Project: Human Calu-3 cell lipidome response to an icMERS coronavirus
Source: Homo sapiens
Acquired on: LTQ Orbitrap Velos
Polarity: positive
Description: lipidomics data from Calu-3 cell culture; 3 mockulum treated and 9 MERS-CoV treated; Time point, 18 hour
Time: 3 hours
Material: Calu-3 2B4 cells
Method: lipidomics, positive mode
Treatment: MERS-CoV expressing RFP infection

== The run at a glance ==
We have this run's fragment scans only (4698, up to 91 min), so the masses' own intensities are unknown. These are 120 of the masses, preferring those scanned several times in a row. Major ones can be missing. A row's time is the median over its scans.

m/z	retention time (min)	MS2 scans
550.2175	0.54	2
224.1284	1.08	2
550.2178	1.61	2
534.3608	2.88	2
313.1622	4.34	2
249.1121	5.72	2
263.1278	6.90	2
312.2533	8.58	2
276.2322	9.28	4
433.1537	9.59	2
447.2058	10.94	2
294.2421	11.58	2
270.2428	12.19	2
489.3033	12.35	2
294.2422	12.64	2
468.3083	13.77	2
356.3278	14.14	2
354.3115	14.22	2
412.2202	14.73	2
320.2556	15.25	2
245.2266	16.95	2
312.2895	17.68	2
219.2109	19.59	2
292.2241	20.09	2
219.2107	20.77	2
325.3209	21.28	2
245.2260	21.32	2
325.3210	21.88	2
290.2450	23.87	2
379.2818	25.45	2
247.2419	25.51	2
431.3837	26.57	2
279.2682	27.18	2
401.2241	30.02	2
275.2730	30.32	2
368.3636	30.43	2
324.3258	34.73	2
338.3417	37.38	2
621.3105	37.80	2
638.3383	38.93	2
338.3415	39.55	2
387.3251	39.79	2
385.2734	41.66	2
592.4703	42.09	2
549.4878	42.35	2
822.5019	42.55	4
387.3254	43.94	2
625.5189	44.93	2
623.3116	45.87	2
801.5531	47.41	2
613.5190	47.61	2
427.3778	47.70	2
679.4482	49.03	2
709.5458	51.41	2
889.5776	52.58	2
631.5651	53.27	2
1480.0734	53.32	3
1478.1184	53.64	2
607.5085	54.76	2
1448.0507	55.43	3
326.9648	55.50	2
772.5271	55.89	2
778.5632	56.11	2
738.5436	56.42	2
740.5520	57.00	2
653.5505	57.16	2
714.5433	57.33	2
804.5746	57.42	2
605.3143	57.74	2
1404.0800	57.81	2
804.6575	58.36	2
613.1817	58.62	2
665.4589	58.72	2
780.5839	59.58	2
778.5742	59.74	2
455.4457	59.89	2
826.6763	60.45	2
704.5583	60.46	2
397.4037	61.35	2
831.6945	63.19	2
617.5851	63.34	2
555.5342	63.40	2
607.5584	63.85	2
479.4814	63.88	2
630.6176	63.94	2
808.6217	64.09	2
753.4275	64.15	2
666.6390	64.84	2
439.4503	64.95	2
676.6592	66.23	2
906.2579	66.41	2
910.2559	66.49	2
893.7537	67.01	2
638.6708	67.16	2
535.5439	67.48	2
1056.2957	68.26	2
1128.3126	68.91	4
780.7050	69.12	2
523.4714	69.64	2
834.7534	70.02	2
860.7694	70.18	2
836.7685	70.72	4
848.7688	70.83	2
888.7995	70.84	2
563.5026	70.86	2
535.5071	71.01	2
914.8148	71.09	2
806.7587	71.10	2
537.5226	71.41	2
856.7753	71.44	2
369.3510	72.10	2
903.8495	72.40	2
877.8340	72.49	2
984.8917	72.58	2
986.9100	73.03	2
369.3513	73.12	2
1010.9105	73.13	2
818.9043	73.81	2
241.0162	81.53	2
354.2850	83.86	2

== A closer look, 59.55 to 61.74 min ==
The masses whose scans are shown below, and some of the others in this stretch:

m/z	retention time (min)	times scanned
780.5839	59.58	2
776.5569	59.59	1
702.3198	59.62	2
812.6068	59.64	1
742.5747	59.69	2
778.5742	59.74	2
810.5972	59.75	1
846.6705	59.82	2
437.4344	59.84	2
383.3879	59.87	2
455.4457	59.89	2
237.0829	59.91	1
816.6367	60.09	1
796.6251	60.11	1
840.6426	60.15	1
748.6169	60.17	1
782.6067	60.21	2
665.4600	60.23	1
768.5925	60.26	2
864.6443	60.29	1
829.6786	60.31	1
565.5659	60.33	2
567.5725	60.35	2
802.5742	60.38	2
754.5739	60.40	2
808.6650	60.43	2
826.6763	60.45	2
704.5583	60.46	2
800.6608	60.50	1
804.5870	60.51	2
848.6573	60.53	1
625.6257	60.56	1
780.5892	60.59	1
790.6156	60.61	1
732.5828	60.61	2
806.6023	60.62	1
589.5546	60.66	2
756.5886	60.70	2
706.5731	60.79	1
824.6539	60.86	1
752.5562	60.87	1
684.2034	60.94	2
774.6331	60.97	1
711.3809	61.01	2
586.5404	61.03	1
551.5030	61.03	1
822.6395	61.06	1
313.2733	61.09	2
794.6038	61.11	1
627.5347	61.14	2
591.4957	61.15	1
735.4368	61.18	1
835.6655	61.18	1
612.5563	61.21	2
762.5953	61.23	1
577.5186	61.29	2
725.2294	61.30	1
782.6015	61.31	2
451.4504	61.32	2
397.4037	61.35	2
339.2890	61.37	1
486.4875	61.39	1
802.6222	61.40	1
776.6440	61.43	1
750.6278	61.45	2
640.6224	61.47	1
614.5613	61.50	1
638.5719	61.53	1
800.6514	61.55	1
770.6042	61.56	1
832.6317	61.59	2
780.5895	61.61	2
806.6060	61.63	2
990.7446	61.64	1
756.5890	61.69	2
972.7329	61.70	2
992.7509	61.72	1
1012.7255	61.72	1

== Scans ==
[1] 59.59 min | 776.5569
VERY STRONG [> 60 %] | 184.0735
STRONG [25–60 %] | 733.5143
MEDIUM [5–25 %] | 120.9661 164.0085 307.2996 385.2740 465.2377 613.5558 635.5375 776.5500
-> Losses from the precursor: C2H8NO4P to 635.5375. Best ion formula, uncertain: C45H79NO7P+. A better scan would help confirm this.

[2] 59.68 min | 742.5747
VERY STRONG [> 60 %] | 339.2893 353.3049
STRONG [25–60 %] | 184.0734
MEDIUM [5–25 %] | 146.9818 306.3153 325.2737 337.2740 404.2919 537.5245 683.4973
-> Fragment formulas: 353.3049 C22H41O3+, 339.2893 C21H39O3+, 184.0734 C5H15NO4P+. Best ion formula, uncertain: C42H81NO7P+.

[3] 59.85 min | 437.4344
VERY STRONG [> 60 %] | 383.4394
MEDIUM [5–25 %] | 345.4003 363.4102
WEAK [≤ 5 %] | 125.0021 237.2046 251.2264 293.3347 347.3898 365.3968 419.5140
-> Best ion formula, uncertain: C29H57O2+. This ion alone may not settle the call. Some main peaks are unassigned, so the spectrum may be mixed.

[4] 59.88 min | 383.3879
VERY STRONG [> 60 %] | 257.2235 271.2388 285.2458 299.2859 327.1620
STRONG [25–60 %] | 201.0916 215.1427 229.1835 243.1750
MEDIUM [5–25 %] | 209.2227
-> Best ion formula, uncertain: C25H51O2+. A better scan would help confirm this. Some main peaks are unassigned, so the spectrum may be mixed.

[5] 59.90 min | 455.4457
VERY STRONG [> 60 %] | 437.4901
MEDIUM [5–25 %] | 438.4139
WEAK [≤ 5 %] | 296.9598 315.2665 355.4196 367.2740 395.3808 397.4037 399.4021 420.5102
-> Best ion formula, uncertain: C29H59O3+. A better scan would help confirm this. Some main peaks are unassigned, so the spectrum may be mixed.

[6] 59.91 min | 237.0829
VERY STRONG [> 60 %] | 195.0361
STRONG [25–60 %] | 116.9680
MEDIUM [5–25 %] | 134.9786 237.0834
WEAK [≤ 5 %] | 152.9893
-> Likely inorganic or metal-containing ion.

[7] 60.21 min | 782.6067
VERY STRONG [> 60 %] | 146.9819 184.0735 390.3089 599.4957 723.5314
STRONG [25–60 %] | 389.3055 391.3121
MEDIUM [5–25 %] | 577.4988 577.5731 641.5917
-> Best ion formula, uncertain: C45H85NO7P+. A better scan would help confirm this.

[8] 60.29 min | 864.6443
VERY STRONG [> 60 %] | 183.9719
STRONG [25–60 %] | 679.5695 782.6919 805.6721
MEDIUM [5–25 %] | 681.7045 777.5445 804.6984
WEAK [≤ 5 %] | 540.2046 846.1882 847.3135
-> Best ion formula, uncertain: C50H91NO8P+. A better scan would help confirm this. Some main peaks are unassigned, so the spectrum may be mixed.

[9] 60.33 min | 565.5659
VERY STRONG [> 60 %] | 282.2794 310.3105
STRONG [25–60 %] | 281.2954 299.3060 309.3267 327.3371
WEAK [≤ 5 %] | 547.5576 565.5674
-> Fragments: 310.3105 C20H40NO+, 299.3060 C18H39N2O+, 282.2794 C18H36NO+. Likely N-[2-(hexadecanoylamino)ethyl]octadecanamide, CCCCCCCCCCCCCCCCCC(=O)NCCNC(=O)CCCCCCCCCCCCCCC or a close isomer (C36H72N2O2, [M+H]+). Class: Fatty Acyls.

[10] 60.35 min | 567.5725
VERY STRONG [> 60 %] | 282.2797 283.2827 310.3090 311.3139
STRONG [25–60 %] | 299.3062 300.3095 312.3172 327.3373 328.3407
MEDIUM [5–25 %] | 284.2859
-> The ion is C36H73N2O2+. The selected precursor is its M+2 isotope peak.

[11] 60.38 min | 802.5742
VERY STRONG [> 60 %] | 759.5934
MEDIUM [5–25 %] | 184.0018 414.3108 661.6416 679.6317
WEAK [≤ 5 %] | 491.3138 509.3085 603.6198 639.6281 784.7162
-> Best ion formula, uncertain: C45H82NNaO7P+. This ion alone may not settle the call.

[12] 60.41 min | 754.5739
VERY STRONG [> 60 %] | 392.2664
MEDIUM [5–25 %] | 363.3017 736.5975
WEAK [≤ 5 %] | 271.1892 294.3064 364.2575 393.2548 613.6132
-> The ion is C43H81NO7P+. A better scan would help confirm this.

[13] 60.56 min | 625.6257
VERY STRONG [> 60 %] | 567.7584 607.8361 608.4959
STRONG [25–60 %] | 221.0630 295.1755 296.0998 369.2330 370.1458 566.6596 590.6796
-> Likely inorganic or metal-containing ion. A better scan would help confirm this.

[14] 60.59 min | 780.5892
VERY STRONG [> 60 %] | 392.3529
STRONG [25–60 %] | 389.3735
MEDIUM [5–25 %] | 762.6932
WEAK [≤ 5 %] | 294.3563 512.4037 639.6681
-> Tentatively the lipid PE 40:3 (C45H84NO8P, [M+H-H2O]+).

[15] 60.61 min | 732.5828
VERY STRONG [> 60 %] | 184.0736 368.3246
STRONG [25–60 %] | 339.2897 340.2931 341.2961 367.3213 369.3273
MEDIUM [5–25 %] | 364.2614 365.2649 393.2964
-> Unknown.

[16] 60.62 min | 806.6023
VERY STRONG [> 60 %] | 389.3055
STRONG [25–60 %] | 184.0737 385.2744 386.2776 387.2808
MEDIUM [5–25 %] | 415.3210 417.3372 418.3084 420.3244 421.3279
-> Assigned product ions: 418.3084 C22H45NO4P+, 389.3055 C25H41O3+, 385.2744 C25H37O3+, 184.0737 C5H15NO4P+. Best ion formula, uncertain: C47H85NO7P+.

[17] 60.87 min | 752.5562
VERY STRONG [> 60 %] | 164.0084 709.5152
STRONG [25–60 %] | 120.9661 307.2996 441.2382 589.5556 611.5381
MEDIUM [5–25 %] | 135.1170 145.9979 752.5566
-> Losses from the precursor: C2H8NO4P to 611.5381. Likely the lipid PE O-36:2 (C41H80NO7P, [M+Na]+). This ion alone may not settle the call.

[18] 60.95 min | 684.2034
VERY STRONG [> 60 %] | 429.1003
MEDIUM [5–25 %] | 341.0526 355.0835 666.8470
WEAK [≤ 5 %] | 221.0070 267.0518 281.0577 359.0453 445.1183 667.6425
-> Likely siloxane background ion. A better scan would help confirm this.

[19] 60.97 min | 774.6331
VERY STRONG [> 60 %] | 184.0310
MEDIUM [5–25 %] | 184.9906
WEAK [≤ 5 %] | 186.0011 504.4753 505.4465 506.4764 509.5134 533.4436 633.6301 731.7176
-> Best ion formula, uncertain: C44H89NO7P+. This ion alone may not settle the call.

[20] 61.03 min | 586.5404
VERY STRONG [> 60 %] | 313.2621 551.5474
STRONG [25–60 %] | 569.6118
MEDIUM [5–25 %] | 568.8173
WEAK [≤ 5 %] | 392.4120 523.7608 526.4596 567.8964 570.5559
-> Best ion formula, uncertain: C35H72NO5+. Some main peaks are unassigned, so the spectrum may be mixed.

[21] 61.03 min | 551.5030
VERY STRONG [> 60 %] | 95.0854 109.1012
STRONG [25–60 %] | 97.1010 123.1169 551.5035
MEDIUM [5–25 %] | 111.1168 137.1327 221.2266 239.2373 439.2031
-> The ion is C35H67O4+. Class: Glycerolipids.

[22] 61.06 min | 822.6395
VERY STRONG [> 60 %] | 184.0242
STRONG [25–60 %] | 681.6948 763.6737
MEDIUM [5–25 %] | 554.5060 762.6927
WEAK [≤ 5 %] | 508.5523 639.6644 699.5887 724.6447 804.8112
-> Best ion formula, uncertain: C48H89NO7P+. A better scan would help confirm this.

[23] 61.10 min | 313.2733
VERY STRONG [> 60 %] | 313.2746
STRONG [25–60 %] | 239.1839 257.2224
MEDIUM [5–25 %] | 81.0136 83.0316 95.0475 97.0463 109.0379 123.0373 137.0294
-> The ion is C19H37O3+. A better scan would help confirm this.

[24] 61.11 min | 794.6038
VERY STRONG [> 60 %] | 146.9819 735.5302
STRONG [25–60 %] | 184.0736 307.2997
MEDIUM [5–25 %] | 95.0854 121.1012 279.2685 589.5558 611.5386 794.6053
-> Losses from the precursor: C3H9N to 735.5302. Fragment formulas: 735.5302 C41H77NaO7P+, 307.2997 C21H39O+, 146.9819 C2H5NaO4P+. Tentatively the lipid PC O-36:2 (C44H86NO7P, [M+Na]+).

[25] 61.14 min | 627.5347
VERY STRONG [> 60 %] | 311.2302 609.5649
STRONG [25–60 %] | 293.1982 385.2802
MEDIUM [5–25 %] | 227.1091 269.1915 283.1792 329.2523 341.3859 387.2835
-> Best ion formula, uncertain: C41H71O4+. Some main peaks are unassigned, so the spectrum may be mixed.

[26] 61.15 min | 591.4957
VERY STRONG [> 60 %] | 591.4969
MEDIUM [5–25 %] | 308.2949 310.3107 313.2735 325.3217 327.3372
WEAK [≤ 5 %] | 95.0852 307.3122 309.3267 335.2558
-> Assigned ions: 335.2558 C19H36NaO3+, 313.2735 C19H37O3+, 95.0852 C7H11+. Best ion formula, uncertain: C35H68NaO5+.

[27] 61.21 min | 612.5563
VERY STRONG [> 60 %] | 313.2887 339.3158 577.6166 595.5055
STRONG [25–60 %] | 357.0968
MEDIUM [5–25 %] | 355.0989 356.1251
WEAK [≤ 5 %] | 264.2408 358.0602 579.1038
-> Best ion formula, uncertain: C37H74NO5+. Some main peaks are unassigned, so the spectrum may be mixed.

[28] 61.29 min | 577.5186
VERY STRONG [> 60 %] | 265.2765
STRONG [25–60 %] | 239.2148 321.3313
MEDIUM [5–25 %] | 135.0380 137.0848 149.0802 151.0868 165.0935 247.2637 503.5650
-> The ion is C37H69O4+. A better scan would help confirm this.

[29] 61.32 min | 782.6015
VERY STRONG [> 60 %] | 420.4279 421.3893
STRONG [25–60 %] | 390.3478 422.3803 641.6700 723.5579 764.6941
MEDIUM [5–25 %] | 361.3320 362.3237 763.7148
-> Best ion formula, uncertain: C45H85NO7P+. A better scan would help confirm this.

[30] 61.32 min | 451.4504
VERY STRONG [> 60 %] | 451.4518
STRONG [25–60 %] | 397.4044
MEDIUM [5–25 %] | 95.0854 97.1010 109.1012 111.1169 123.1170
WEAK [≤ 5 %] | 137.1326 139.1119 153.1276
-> Low-mass fragments fit 123.1170 C9H15+, 111.1169 C8H15+, 109.1012 C8H13+, 97.1010 C7H13+, 95.0854 C7H11+. Candidate ion formulas, none certain: C30H59O2+ 0.89.

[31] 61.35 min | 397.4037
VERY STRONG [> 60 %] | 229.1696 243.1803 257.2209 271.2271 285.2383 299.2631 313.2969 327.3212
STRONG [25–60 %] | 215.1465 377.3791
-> Best ion formula, uncertain: C26H53O2+. Some main peaks are unassigned, so the spectrum may be mixed.

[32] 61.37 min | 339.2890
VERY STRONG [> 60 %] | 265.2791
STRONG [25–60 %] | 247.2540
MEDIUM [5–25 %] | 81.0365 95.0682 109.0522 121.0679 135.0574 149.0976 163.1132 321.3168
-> Best ion formula, uncertain: C21H39O3+. A better scan would help confirm this. Some main peaks are unassigned, so the spectrum may be mixed.

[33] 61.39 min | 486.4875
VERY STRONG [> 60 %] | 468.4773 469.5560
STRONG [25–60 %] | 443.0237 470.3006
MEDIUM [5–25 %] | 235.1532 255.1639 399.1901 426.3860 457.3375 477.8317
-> Losses from the precursor: H2O to 468.4773. Best ion formula, uncertain: C30H64NO3+.

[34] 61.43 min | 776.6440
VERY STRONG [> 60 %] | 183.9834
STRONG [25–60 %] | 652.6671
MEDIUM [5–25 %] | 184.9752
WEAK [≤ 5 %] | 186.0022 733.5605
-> Best ion formula, uncertain: C44H89NO7P+. The selected precursor is its M+2 isotope peak.

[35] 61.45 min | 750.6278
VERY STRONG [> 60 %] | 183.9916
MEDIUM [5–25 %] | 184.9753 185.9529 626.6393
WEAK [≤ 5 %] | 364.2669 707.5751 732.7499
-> Best ion formula, uncertain: C42H87NO7P+. The selected precursor is its M+2 isotope peak.

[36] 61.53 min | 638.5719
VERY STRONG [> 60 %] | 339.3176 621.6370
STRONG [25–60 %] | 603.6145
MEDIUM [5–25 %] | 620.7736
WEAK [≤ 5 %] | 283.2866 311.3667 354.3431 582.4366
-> Best ion formula, uncertain: C39H76NO5+. A better scan would help confirm this. Some main peaks are unassigned, so the spectrum may be mixed.

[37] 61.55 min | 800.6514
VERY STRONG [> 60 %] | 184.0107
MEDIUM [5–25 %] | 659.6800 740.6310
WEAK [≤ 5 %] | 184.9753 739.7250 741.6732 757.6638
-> Losses from the precursor: C2H4O2 to 740.6310. Best ion formula, uncertain: C46H91NO7P+. A better scan would help confirm this. Some main peaks are unassigned, so the spectrum may be mixed.

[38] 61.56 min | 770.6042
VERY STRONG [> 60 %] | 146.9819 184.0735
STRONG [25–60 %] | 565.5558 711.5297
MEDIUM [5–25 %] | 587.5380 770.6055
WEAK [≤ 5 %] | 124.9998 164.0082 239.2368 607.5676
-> Losses from the precursor: C3H9N to 711.5297. Assigned product ions: 711.5297 C39H77NaO7P+, 565.5558 C37H73O3+, 146.9819 C2H5NaO4P+. Best ion formula, uncertain: C42H86NNaO7P+. Class: Glycerophospholipids.

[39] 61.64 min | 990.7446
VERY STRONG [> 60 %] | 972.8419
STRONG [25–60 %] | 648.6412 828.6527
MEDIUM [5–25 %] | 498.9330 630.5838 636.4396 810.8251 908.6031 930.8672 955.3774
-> Best ion formula, uncertain: C54H104NO14+. This ion alone may not settle the call.

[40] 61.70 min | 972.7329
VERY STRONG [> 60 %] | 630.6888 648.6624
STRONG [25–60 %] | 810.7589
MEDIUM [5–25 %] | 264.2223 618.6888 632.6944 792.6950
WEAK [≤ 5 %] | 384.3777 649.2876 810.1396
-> The ion is C54H102NO13+. A better scan would help confirm this.

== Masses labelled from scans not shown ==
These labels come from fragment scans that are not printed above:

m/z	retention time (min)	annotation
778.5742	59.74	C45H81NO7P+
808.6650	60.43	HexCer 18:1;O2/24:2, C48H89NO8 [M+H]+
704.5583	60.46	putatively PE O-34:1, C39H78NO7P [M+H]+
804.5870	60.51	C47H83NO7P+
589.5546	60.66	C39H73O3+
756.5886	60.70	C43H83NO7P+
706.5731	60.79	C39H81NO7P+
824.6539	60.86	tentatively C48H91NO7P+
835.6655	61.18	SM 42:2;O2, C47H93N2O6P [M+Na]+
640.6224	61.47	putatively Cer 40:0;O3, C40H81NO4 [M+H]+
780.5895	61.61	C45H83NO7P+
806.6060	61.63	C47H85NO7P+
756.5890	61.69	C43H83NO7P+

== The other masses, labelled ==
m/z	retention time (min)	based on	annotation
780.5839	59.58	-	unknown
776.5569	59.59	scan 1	tentatively C45H79NO7P+
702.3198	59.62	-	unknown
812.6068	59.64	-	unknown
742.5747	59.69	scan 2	tentatively C42H81NO7P+
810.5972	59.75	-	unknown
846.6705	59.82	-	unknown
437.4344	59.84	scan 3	tentatively C29H57O2+ (the spectrum may be mixed)
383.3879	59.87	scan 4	tentatively C25H51O2+ (the spectrum may be mixed)
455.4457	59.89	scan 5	tentatively C29H59O3+ (the spectrum may be mixed)
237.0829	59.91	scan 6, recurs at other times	probably an inorganic or metal-containing ion (perhaps background, or a peak's tail)
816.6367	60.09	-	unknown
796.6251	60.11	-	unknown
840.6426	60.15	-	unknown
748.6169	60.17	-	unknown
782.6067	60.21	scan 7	tentatively C45H85NO7P+
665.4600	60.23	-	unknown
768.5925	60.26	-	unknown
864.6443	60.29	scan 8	tentatively C50H91NO8P+ (the spectrum may be mixed)
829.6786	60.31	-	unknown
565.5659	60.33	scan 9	likely N-[2-(hexadecanoylamino)ethyl]octadecanamide or an isomer, C36H72N2O2 [M+H]+, usually a lab contaminant
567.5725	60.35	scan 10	perhaps an isotope peak of C36H73N2O2+
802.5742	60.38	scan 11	tentatively C45H82NNaO7P+
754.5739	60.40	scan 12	probably C43H81NO7P+
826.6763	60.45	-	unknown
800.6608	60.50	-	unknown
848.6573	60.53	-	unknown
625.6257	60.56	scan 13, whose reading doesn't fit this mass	unknown
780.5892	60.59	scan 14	tentatively PE 40:3, C45H84NO8P [M+H-H2O]+
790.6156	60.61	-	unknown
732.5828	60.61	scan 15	unknown
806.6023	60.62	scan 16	tentatively C47H85NO7P+
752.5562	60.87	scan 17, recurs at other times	likely PE O-36:2, C41H80NO7P [M+Na]+ (perhaps background, or a peak's tail)
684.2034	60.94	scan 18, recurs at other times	probably a siloxane background ion (perhaps background, or a peak's tail)
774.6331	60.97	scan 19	tentatively C44H89NO7P+
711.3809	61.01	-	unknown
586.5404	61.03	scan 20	tentatively C35H72NO5+ (the spectrum may be mixed)
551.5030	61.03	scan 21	C35H67O4+
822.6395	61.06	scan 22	tentatively C48H89NO7P+
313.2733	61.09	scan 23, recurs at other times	probably C19H37O3+ (perhaps background, or a peak's tail)
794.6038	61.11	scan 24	tentatively PC O-36:2, C44H86NO7P [M+Na]+
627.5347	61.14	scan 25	tentatively C41H71O4+ (the spectrum may be mixed)
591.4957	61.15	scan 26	tentatively C35H68NaO5+
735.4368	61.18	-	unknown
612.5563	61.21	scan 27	tentatively C37H74NO5+ (the spectrum may be mixed)
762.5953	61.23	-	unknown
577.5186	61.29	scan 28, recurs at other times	probably C37H69O4+ (perhaps background, or a peak's tail)
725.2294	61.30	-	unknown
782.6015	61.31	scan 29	tentatively C45H85NO7P+
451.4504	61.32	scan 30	unknown
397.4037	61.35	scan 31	tentatively C26H53O2+ (the spectrum may be mixed)
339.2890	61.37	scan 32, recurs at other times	tentatively C21H39O3+ (the spectrum may be mixed) (perhaps background, or a peak's tail)
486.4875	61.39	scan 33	tentatively C30H64NO3+
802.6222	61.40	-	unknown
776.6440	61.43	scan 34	perhaps an isotope peak of C44H89NO7P+
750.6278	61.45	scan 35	perhaps an isotope peak of C42H87NO7P+
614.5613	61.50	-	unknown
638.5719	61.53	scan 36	tentatively C39H76NO5+ (the spectrum may be mixed)
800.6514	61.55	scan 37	tentatively C46H91NO7P+ (the spectrum may be mixed)
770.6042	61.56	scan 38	tentatively C42H86NNaO7P+
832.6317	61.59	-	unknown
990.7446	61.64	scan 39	tentatively C54H104NO14+
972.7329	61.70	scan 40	probably C54H102NO13+
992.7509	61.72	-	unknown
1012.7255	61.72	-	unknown